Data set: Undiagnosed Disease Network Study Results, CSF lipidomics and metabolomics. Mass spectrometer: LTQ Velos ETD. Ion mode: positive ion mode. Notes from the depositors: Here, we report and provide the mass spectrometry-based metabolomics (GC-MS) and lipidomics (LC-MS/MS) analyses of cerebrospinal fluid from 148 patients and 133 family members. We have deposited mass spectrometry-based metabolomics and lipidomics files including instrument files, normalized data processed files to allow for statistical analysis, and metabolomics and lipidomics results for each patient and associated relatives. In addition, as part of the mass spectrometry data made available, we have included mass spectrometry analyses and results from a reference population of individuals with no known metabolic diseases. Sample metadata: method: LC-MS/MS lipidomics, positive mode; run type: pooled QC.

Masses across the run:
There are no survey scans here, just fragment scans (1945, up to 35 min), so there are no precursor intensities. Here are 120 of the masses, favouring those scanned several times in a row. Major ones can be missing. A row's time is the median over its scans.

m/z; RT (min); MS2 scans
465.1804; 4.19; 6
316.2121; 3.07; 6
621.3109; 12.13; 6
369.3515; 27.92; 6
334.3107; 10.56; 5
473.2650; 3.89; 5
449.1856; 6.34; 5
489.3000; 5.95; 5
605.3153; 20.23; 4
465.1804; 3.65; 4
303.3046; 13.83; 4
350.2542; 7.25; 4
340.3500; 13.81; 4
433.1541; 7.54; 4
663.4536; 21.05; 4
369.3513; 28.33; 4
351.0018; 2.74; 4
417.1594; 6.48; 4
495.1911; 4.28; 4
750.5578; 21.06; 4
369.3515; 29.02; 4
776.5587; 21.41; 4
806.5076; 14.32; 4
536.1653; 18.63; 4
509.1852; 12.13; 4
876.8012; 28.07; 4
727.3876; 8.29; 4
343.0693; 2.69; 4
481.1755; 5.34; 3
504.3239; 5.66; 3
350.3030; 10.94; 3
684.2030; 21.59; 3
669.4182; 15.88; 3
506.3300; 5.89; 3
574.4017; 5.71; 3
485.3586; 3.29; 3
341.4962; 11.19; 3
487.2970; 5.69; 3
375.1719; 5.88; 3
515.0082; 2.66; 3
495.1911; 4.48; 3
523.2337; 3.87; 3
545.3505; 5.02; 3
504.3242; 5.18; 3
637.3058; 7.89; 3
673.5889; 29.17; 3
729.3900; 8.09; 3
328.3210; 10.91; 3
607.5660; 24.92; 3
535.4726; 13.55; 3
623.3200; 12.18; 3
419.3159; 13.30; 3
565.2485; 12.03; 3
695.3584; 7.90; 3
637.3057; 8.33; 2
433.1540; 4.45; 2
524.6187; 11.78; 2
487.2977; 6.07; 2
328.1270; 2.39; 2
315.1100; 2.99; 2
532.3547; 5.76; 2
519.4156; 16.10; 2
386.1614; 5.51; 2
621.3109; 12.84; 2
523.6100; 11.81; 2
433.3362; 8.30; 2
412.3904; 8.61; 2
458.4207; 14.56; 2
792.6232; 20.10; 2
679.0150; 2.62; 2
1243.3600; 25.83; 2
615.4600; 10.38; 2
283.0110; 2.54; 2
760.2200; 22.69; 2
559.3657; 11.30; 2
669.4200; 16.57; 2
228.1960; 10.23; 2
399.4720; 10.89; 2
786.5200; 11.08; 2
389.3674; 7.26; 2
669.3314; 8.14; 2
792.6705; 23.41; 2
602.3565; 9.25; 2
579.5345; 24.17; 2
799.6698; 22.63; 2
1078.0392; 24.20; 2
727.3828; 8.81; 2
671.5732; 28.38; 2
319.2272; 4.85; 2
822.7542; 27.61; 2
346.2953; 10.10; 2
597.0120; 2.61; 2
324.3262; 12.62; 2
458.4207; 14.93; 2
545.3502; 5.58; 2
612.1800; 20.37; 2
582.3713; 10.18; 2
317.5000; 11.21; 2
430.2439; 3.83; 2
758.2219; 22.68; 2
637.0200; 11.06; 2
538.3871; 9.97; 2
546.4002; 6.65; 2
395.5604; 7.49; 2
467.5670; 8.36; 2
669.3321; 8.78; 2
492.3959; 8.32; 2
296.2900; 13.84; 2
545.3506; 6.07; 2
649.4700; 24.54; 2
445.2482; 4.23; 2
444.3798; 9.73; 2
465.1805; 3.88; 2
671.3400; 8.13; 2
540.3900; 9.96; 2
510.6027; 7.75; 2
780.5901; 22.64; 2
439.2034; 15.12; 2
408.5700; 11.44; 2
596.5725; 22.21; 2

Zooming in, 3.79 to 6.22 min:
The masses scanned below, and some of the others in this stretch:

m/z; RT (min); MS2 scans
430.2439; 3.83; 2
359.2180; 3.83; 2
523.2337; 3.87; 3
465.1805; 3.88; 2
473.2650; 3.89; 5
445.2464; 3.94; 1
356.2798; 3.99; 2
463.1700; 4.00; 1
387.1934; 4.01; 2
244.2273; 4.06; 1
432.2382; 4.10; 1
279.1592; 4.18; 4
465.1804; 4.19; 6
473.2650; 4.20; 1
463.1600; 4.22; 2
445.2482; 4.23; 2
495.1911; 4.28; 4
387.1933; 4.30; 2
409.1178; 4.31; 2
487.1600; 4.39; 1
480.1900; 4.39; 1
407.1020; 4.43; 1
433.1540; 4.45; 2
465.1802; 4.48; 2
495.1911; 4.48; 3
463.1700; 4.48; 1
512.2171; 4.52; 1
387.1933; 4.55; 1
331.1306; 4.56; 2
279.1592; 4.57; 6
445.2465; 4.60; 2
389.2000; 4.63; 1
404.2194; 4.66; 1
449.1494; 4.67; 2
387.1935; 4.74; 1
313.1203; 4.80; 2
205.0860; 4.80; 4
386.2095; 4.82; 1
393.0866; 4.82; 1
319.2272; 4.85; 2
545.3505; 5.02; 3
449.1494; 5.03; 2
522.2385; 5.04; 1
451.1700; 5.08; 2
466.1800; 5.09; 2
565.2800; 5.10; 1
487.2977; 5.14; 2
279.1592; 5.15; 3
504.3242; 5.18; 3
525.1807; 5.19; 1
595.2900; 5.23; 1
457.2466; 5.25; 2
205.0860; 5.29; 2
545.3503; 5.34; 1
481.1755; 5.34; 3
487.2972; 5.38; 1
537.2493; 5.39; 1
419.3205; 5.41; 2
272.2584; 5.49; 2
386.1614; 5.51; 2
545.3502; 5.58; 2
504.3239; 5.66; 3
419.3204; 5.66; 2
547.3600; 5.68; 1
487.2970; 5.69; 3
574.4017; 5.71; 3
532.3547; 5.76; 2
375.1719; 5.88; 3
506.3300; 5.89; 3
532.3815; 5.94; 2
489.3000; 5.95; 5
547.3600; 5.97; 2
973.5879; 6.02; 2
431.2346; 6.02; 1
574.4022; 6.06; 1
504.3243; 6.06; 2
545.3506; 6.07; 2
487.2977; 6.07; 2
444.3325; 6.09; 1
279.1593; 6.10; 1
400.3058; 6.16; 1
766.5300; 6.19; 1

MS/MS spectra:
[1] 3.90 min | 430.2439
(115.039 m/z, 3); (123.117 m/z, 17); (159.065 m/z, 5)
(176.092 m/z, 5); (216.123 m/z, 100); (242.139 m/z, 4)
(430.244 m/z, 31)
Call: Ion formula C21H36NO8+; adduct and structure open.
Peak formulas, by exact mass:
- m/z 123.117 C9H15+
- m/z 159.065 C7H11O4+
- m/z 176.092 C7H14NO4+
- m/z 216.123 C10H18NO4+
- m/z 242.139 C12H20NO4+
- m/z 430.244 C21H36NO8+ (precursor)

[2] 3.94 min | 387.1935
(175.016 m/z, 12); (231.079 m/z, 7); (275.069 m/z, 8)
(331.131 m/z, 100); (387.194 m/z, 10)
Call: Mass differences fit C4H8 to 331.131. Tentative formulas, best first: C19H32O6P+ 0.40. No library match.

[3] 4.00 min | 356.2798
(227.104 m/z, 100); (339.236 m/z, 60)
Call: Ion formula probably C20H38NO4+. Some main peaks are unassigned, so the spectrum may be mixed.

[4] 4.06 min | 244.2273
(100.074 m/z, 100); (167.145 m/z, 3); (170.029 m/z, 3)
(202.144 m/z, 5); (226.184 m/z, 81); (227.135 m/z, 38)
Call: Ion formula probably C14H30NO2+. A better scan would help confirm this.

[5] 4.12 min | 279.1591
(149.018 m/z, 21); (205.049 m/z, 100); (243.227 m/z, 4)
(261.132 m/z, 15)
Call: Ion formula C16H23O4+; adduct and structure open. A better scan would help confirm this. Some main peaks are unassigned, so the spectrum may be mixed.

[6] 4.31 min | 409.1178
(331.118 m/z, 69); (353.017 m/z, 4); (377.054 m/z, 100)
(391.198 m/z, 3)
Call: Reads as metal adduct ion. A better scan would help confirm this.

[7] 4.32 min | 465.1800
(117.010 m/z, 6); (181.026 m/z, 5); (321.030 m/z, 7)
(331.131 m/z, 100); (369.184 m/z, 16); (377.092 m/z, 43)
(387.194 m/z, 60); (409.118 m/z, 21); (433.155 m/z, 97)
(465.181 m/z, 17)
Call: Mass differences fit CH4O to 433.155, C4H8 to 409.118. Tentative formulas, best first: C20H35O8P2+ 0.80. The first would be C20H34O8P2 as [M+H]+. If C20H35O8P2+: fragment formulas: 433.155 C19H31O7P2+, 409.118 C16H27O8P2+, 377.092 C15H23O7P2+, 369.184 C19H30O5P+, 321.030 C11H15O7P2+, 181.026 C5H10O5P+. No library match.

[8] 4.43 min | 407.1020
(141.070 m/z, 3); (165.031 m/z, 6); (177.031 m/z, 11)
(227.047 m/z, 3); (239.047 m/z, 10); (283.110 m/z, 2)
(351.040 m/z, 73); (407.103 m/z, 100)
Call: Ion formula probably C16H25O8P2+.
Candidates for C16H24O8P2 [M+H]+, with the chance of each:
- COP1(=O)OCC2(CO1)COP(=O)(Oc1ccc(C(C)(C)C)cc1)OC2 (in silico) 0.14
- something else 0.86
Peak formulas, by exact mass:
- m/z 141.070 C11H9+
- m/z 165.031 C5H10O4P+
- m/z 177.031 C6H10O4P+
- m/z 239.047 C11H12O4P+
- m/z 351.040 C12H17O8P2+
- m/z 407.103 C16H25O8P2+ (precursor)

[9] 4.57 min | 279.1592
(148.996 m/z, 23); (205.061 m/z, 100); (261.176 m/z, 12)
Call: Ion formula C16H23O4+; adduct and structure open. A better scan would help confirm this. Some main peaks are unassigned, so the spectrum may be mixed.

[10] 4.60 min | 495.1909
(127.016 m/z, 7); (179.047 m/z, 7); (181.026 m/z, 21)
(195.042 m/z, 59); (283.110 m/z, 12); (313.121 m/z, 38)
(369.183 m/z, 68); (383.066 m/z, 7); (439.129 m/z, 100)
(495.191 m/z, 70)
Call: Mass differences fit C4H8 to 439.129. Tentative formulas, best first: C21H37O9P2+ 0.86. The first would be C21H36O9P2 as [M+H]+. If C21H37O9P2+: assigned ions: 439.129 C17H29O9P2+, 383.066 C13H21O9P2+, 369.183 C19H30O5P+, 313.121 C15H22O5P+, 283.110 C14H20O4P+, 195.042 C6H12O5P+, 181.026 C5H10O5P+, 179.047 C6H12O4P+, 127.016 C2H8O4P+. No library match.

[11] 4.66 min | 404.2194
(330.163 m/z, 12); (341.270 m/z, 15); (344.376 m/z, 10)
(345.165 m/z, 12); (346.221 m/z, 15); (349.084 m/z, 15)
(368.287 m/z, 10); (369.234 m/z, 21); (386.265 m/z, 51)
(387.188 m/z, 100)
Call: Ion formula probably C22H26N7O+. A better scan would help confirm this.

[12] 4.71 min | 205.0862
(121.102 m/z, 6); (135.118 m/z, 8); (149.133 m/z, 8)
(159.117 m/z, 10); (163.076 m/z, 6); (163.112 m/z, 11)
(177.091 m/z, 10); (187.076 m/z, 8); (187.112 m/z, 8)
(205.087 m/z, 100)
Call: Ion formula probably C12H13O3+. A better scan would help confirm this.

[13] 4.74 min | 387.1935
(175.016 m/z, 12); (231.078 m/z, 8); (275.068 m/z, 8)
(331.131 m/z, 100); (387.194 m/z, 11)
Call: Mass differences fit C4H8 to 331.131. Tentative formulas, best first: C19H32O6P+ 0.37. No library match.

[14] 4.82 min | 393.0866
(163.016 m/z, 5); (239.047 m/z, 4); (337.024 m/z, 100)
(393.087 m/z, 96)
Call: Mass differences fit C4H8 to 337.024. Tentative formulas, best first: C15H23O8P2+ 0.36; C20H19NaO5P+ 0.09. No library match.

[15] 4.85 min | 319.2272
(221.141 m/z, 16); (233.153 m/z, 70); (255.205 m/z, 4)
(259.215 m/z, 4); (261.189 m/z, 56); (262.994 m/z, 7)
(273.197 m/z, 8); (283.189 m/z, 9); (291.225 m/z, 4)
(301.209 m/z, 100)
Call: Ion formula probably C20H31O3+. Some main peaks are unassigned, so the spectrum may be mixed.

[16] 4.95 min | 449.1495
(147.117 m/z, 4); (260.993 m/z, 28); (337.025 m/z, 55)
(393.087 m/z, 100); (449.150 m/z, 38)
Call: Mass differences fit C4H8 to 393.087. Tentative formulas, best first: C19H31O8P2+ 0.11. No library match.

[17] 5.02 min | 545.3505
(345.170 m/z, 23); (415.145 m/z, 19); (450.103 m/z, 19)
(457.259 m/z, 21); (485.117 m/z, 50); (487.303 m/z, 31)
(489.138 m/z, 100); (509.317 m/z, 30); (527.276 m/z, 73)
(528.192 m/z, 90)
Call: Ion formula probably C31H50N2O4P+. Another ion of the same compound would help confirm this. Some main peaks are unassigned, so the spectrum may be mixed.

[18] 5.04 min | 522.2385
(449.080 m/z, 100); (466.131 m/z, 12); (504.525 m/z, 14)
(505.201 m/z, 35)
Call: Ion formula probably C32H32N3O4+. A better scan would help confirm this. Some main peaks are unassigned, so the spectrum may be mixed.

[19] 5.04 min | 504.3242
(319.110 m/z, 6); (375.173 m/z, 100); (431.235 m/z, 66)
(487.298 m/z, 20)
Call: Ion formula probably C29H47NO4P+.
Candidates for C29H43O4P [M+NH4]+, with the chance of each:
- CC(C)(C)c1cc2c(c(C(C)(C)C)c1)OP(=O)(O)Oc1c(cc(C(C)(C)C)cc1C(C)(C)C)C2 0.47
- something else 0.53
Peak formulas, by exact mass:
- m/z 319.110 C17H20O4P+
- m/z 375.173 C21H28O4P+
- m/z 431.235 C25H36O4P+
- m/z 487.298 C29H44O4P+

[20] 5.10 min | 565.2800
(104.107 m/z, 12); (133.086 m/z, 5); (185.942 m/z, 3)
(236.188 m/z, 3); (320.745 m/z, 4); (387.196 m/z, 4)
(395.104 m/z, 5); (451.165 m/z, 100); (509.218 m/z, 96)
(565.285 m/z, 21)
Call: Mass differences fit C4H8 to 509.218. Small ions: 133.086 C6H13O3+, 104.107 C5H14NO+. No confident formula. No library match.

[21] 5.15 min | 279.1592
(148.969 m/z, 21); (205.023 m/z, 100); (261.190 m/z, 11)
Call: Ion formula C16H23O4+; adduct and structure open. A better scan would help confirm this. Some main peaks are unassigned, so the spectrum may be mixed.

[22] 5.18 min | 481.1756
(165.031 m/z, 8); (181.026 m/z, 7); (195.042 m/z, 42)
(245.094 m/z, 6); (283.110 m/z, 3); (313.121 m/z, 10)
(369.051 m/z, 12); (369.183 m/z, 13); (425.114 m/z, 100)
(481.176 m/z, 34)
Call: Mass differences fit C4H8 to 425.114. Tentative formulas, best first: C20H35O9P2+ 0.32; C25H31NaO6P+ 0.12. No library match.

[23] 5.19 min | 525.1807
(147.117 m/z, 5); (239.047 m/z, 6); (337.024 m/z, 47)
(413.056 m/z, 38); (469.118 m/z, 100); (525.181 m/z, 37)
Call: Ion formula probably C25H35O8P2+.
Candidates for C25H34O8P2 [M+H]+, with the chance of each:
- CC(C)(C)c1ccc(OP2(=O)OCC3(COP(=O)(Oc4ccccc4)OC3)CO2)c(C(C)(C)C)c1 (in silico) 0.13
- something else 0.87
Peak formulas, by exact mass:
- m/z 147.117 C11H15+
- m/z 239.047 C11H12O4P+
- m/z 337.024 C11H15O8P2+
- m/z 413.056 C17H19O8P2+
- m/z 469.118 C21H27O8P2+
- m/z 525.181 C25H35O8P2+ (precursor)

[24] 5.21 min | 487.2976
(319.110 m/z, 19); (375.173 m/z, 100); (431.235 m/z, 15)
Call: Tentatively CC(C)(C)c1cc2c(c(C(C)(C)C)c1)OP(=O)(O)Oc1c(cc(C(C)(C)C)cc1C(C)(C)C)C2 (C29H43O4P, [M+H]+).
Candidates for C29H43O4P [M+H]+, with the chance of each:
- CC(C)(C)c1cc2c(c(C(C)(C)C)c1)OP(=O)(O)Oc1c(cc(C(C)(C)C)cc1C(C)(C)C)C2 0.54
- CC(C)(C)c1ccc2c(C(C)(C)C)c1Cc1c(C(C)(C)C)ccc(c1C(C)(C)C)OP(=O)(O)O2 0.04
- COP1(=O)Oc2c(cc(C(C)(C)C)cc2C(C)(C)C)-c2cc(C(C)(C)C)cc(C(C)(C)C)c2O1 0.04
- CC(C)(C)c1cc2c(c(C(C)(C)C)c1)Cc1c(cc(C(C)(C)C)cc1C(C)(C)C)OP(=O)(O)O2 0.04
- something else 0.34
Peak formulas, by exact mass:
- m/z 319.110 C17H20O4P+
- m/z 375.173 C21H28O4P+
- m/z 431.235 C25H36O4P+

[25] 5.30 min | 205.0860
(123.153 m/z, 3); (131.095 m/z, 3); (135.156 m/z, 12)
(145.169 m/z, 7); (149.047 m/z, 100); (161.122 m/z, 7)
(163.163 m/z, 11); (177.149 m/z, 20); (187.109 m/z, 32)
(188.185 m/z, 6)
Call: Ion formula probably C12H13O3+. A better scan would help confirm this. Some main peaks are unassigned, so the spectrum may be mixed.

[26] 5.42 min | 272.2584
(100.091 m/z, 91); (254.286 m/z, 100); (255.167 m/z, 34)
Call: Ion formula C16H34NO2+; adduct and structure open.

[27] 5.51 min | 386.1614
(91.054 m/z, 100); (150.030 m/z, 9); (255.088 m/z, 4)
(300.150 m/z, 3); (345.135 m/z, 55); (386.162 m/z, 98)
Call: Ion formula C22H20N5O2+; adduct and structure open. Likely class: Benzene and substituted derivatives.
Peak formulas, by exact mass:
- m/z 91.054 C7H7+
- m/z 150.030 C6H4N3O2+
- m/z 255.088 C13H11N4O2+
- m/z 345.135 C20H17N4O2+
- m/z 386.162 C22H20N5O2+ (precursor)

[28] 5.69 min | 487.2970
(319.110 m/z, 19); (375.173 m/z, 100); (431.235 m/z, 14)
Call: Tentatively CC(C)(C)c1cc2c(c(C(C)(C)C)c1)OP(=O)(O)Oc1c(cc(C(C)(C)C)cc1C(C)(C)C)C2 (C29H43O4P, [M+H]+).
Candidates for C29H43O4P [M+H]+, with the chance of each:
- CC(C)(C)c1cc2c(c(C(C)(C)C)c1)OP(=O)(O)Oc1c(cc(C(C)(C)C)cc1C(C)(C)C)C2 0.54
- CC(C)(C)c1ccc2c(C(C)(C)C)c1Cc1c(C(C)(C)C)ccc(c1C(C)(C)C)OP(=O)(O)O2 0.04
- COP1(=O)Oc2c(cc(C(C)(C)C)cc2C(C)(C)C)-c2cc(C(C)(C)C)cc(C(C)(C)C)c2O1 0.04
- CC(C)(C)c1cc2c(c(C(C)(C)C)c1)Cc1c(cc(C(C)(C)C)cc1C(C)(C)C)OP(=O)(O)O2 0.04
- something else 0.34
Peak formulas, by exact mass:
- m/z 319.110 C17H20O4P+
- m/z 375.173 C21H28O4P+
- m/z 431.235 C25H36O4P+

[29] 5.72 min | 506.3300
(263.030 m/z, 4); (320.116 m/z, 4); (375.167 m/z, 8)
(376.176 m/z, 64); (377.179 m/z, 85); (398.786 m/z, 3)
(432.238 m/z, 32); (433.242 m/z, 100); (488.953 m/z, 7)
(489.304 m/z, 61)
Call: Ion formula probably C29H47NO4P+. The selected precursor is its M+2 isotope peak.

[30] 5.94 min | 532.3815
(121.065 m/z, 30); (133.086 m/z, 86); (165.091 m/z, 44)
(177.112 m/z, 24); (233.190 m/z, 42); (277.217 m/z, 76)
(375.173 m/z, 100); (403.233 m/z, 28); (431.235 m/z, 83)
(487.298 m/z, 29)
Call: Small ions: 165.091 C10H13O2+, 133.086 C6H13O3+, 121.065 C8H9O+. No confident formula. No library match.

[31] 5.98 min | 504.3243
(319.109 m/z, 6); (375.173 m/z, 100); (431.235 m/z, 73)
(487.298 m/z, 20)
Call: Ion formula probably C29H47NO4P+.
Candidates for C29H43O4P [M+NH4]+, with the chance of each:
- CC(C)(C)c1cc2c(c(C(C)(C)C)c1)OP(=O)(O)Oc1c(cc(C(C)(C)C)cc1C(C)(C)C)C2 0.47
- something else 0.53
Peak formulas, by exact mass:
- m/z 319.109 C17H20O4P+
- m/z 375.173 C21H28O4P+
- m/z 431.235 C25H36O4P+
- m/z 487.298 C29H44O4P+

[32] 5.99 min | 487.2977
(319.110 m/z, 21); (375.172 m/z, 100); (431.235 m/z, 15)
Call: Tentatively CC(C)(C)c1cc2c(c(C(C)(C)C)c1)OP(=O)(O)Oc1c(cc(C(C)(C)C)cc1C(C)(C)C)C2 (C29H43O4P, [M+H]+). Likely class: Organic phosphoric acids and derivatives.
Candidates for C29H43O4P [M+H]+, with the chance of each:
- CC(C)(C)c1cc2c(c(C(C)(C)C)c1)OP(=O)(O)Oc1c(cc(C(C)(C)C)cc1C(C)(C)C)C2 0.54
- CC(C)(C)c1ccc2c(C(C)(C)C)c1Cc1c(C(C)(C)C)ccc(c1C(C)(C)C)OP(=O)(O)O2 0.04
- COP1(=O)Oc2c(cc(C(C)(C)C)cc2C(C)(C)C)-c2cc(C(C)(C)C)cc(C(C)(C)C)c2O1 0.04
- CC(C)(C)c1cc2c(c(C(C)(C)C)c1)Cc1c(cc(C(C)(C)C)cc1C(C)(C)C)OP(=O)(O)O2 0.04
- something else 0.34
Peak formulas, by exact mass:
- m/z 319.110 C17H20O4P+
- m/z 375.172 C21H28O4P+
- m/z 431.235 C25H36O4P+

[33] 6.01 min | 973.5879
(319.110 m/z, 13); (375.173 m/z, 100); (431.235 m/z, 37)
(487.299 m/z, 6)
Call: Elutes with scan 32, and the two masses fit one molecule, C29H43O4P, as [M+H]+ there and [2M+H]+ here. The ion is then C58H87O8P2+.
Peak formulas, by exact mass:
- m/z 319.110 C17H20O4P+
- m/z 375.173 C21H28O4P+
- m/z 431.235 C25H36O4P+

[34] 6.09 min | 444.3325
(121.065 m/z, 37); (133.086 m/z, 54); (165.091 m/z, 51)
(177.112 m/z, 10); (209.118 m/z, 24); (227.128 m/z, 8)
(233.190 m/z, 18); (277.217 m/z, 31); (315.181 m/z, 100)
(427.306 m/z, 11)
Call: Likely CC(C)(C)CC(C)(C)c1ccc(OCCOCCOCCOCCOCCO)cc1 (C24H42O6, [M+NH4]+).
Candidates for C24H42O6 [M+NH4]+, with the chance of each:
- CC(C)(C)CC(C)(C)c1ccc(OCCOCCOCCOCCOCCO)cc1 0.71
- CCCCCC(C)(C)c1ccc(OCCOCCOCCOCCOCCO)cc1 0.04
- something else 0.25
Peak formulas, by exact mass:
- m/z 121.065 C8H9O+
- m/z 165.091 C10H13O2+
- m/z 209.118 C12H17O3+
- m/z 227.128 C12H19O4+
- m/z 233.190 C16H25O+ from *CCOc1ccc(C(C)(C)CC(C)(C)C)cc1
- m/z 315.181 C16H27O6+ from *c1ccc(OCCOCCOCCOCCOCCO)cc1
- m/z 427.306 C24H43O6+

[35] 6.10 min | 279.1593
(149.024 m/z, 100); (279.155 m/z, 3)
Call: C16H23O4+; most likely C16H22O4 as [M+H]+. No structure assigned.
Candidates for C16H22O4 [M+H]+, with the chance of each:
- Dibutyl phthalate, CCCCOC(=O)c1ccccc1C(=O)OCCCC 0.30
- Diisobutyl phthalate, CC(C)COC(=O)c1ccccc1C(=O)OCC(C)C 0.07
- Octyl hydrogen phthalate, CCCCCCCCOC(=O)c1ccccc1C(=O)O 0.06
- something else 0.57
Peak formulas, by exact mass:
- m/z 149.024 C8H5O3+

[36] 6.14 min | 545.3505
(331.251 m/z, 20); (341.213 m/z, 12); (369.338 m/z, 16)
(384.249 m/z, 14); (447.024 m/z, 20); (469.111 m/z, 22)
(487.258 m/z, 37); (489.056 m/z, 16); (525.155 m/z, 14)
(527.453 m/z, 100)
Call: Ion formula probably C31H50N2O4P+. Another ion of the same compound would help confirm this. Some main peaks are unassigned, so the spectrum may be mixed.

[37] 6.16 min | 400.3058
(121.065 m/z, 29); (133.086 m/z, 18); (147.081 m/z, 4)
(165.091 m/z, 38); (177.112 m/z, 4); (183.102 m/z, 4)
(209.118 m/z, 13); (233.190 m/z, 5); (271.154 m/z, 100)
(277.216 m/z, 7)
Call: Tentatively Triton X-45(n=4), CC(C)(C)CC(C)(C)c1ccc(OCCOCCOCCOCCO)cc1 (C22H38O5, [M+NH4]+).
Candidates for C22H38O5 [M+NH4]+, with the chance of each:
- Triton X-45(n=4), CC(C)(C)CC(C)(C)c1ccc(OCCOCCOCCOCCO)cc1 0.62
- CCCCCC(C)(C)c1ccc(OCCOCCOCCOCCO)cc1 0.04
- something else 0.34
Peak formulas, by exact mass:
- m/z 121.065 C8H9O+
- m/z 165.091 C10H13O2+
- m/z 183.102 C10H15O3+
- m/z 209.118 C12H17O3+
- m/z 271.154 C14H23O5+

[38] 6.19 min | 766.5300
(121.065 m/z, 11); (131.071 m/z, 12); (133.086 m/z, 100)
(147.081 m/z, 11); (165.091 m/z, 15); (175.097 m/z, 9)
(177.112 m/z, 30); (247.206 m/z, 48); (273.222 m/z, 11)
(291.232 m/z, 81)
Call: Tentatively CCCCCCCCCc1ccc(OCCOCCOCCOCCOCCOCCOCCOCCOCCOCCOCCOCCO)cc1 or a related isomer (C39H72O13, [M+NH4]+).
Candidates for C39H72O13 [M+NH4]+, with the chance of each:
- CCCCCCCCCc1ccc(OCCOCCOCCOCCOCCOCCOCCOCCOCCOCCOCCOCCO)cc1 0.36
- CCC(C)CCC(CC)c1ccc(OCCOCCOCCOCCOCCOCCOCCOCCOCCOCCOCCOCCO)cc1 0.04
- CCCCCCC(C)(C)c1ccc(OCCOCCOCCOCCOCCOCCOCCOCCOCCOCCOCCOCCO)cc1 0.03
- something else 0.57
Peak formulas, by exact mass:
- m/z 121.065 C8H9O+
- m/z 131.071 C6H11O3+
- m/z 133.086 C6H13O3+
- m/z 147.081 C10H11O+
- m/z 165.091 C10H13O2+
- m/z 175.097 C8H15O4+
- m/z 177.112 C8H17O4+
- m/z 247.206 C17H27O+
- m/z 273.222 C19H29O+
- m/z 291.232 C19H31O2+

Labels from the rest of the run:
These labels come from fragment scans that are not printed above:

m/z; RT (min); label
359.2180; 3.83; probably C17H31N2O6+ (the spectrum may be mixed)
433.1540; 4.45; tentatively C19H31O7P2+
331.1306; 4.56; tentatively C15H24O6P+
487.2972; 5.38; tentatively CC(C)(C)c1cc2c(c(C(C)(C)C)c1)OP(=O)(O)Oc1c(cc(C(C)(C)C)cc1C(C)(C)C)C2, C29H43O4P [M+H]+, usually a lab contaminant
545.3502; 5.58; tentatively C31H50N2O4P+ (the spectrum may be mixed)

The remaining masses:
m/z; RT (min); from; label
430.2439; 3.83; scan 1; C21H36NO8+
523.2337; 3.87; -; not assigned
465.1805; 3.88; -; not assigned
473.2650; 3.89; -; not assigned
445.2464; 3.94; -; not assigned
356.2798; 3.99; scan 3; tentatively C20H38NO4+ (the spectrum may be mixed)
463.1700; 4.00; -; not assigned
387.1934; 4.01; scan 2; not assigned
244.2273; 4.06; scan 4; tentatively C14H30NO2+
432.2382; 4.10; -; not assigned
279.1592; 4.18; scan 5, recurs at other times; probably C16H23O4+ (the spectrum may be mixed) (perhaps background, or a peak's tail)
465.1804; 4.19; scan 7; not assigned
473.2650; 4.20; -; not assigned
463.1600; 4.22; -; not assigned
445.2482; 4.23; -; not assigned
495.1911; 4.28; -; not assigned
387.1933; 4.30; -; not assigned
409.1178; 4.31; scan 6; probably a metal adduct ion
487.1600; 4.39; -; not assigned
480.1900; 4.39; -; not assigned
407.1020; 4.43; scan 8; tentatively C16H25O8P2+
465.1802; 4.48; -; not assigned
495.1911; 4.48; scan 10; not assigned
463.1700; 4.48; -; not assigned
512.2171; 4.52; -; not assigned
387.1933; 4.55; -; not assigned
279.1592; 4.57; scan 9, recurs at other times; probably C16H23O4+ (the spectrum may be mixed) (perhaps background, or a peak's tail)
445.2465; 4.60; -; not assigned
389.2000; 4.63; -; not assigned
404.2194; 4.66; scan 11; tentatively C22H26N7O+
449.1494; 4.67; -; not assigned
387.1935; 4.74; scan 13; not assigned
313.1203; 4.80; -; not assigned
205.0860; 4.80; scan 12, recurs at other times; tentatively C12H13O3+ (perhaps background, or a peak's tail)
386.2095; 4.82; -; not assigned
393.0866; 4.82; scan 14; not assigned
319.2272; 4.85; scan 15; tentatively C20H31O3+ (the spectrum may be mixed)
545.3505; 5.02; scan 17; tentatively C31H50N2O4P+ (the spectrum may be mixed)
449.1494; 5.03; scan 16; not assigned
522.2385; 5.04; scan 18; tentatively C32H32N3O4+ (the spectrum may be mixed)
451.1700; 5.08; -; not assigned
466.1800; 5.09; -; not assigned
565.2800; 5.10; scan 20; not assigned
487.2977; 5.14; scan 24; tentatively CC(C)(C)c1cc2c(c(C(C)(C)C)c1)OP(=O)(O)Oc1c(cc(C(C)(C)C)cc1C(C)(C)C)C2, C29H43O4P [M+H]+, usually a lab contaminant
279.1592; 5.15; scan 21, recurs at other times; probably C16H23O4+ (the spectrum may be mixed) (perhaps background, or a peak's tail)
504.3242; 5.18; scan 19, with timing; probably [M+NH4]+ of the molecule that gives 487.2977 (C29H43O4P), usually a lab contaminant
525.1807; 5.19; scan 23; tentatively C25H35O8P2+
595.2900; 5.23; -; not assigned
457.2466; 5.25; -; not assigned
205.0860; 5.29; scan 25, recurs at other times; tentatively C12H13O3+ (the spectrum may be mixed) (perhaps background, or a peak's tail)
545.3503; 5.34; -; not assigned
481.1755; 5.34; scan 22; not assigned
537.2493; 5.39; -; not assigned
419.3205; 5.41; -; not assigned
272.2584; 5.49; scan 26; probably C16H34NO2+
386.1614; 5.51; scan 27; C22H20N5O2+
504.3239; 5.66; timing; probably [M+NH4]+ of the molecule that gives 487.2970 (C29H43O4P), usually a lab contaminant
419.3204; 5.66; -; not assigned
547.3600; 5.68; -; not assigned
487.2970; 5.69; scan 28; tentatively CC(C)(C)c1cc2c(c(C(C)(C)C)c1)OP(=O)(O)Oc1c(cc(C(C)(C)C)cc1C(C)(C)C)C2, C29H43O4P [M+H]+, usually a lab contaminant
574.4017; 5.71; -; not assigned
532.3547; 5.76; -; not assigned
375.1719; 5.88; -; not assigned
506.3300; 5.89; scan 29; perhaps an isotope peak of C29H47NO4P+
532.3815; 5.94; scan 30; not assigned
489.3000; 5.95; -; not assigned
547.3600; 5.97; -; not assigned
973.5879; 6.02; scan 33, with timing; probably [2M+H]+ of the molecule that gives 487.2977 (C29H43O4P), usually a lab contaminant
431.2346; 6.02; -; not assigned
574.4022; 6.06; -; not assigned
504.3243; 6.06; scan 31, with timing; probably [M+NH4]+ of the molecule that gives 487.2977 (C29H43O4P), usually a lab contaminant
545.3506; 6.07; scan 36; tentatively C31H50N2O4P+ (the spectrum may be mixed)
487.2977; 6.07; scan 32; tentatively CC(C)(C)c1cc2c(c(C(C)(C)C)c1)OP(=O)(O)Oc1c(cc(C(C)(C)C)cc1C(C)(C)C)C2, C29H43O4P [M+H]+, usually a lab contaminant
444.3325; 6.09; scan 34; likely CC(C)(C)CC(C)(C)c1ccc(OCCOCCOCCOCCOCCO)cc1, C24H42O6 [M+NH4]+, usually a lab contaminant
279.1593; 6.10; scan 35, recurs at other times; probably C16H22O4 [M+H]+ (perhaps background, or a peak's tail)
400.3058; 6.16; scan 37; tentatively Triton X-45(n=4), C22H38O5 [M+NH4]+, usually a lab contaminant
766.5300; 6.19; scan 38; tentatively CCCCCCCCCc1ccc(OCCOCCOCCOCCOCCOCCOCCOCCOCCOCCOCCOCCO)cc1 or an isomer, C39H72O13 [M+NH4]+, usually a lab contaminant

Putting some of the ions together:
- At 5.14 min, 2 masses probably come from one molecule, tentatively CC(C)(C)c1cc2c(c(C(C)(C)C)c1)OP(=O)(O)Oc1c(cc(C(C)(C)C)cc1C(C)(C)C)C2 (C29H43O4P), usually a lab contaminant: 487.2977 [M+H]+ and 504.3242 [M+NH4]+.
- At 5.69 min, 2 masses probably come from one molecule, tentatively CC(C)(C)c1cc2c(c(C(C)(C)C)c1)OP(=O)(O)Oc1c(cc(C(C)(C)C)cc1C(C)(C)C)C2 (C29H43O4P), usually a lab contaminant: 487.2970 [M+H]+ and 504.3239 [M+NH4]+.
- At 6.07 min, 3 masses probably come from one molecule, tentatively CC(C)(C)c1cc2c(c(C(C)(C)C)c1)OP(=O)(O)Oc1c(cc(C(C)(C)C)cc1C(C)(C)C)C2 (C29H43O4P), usually a lab contaminant: 487.2977 [M+H]+, 504.3243 [M+NH4]+ and 973.5879 [2M+H]+.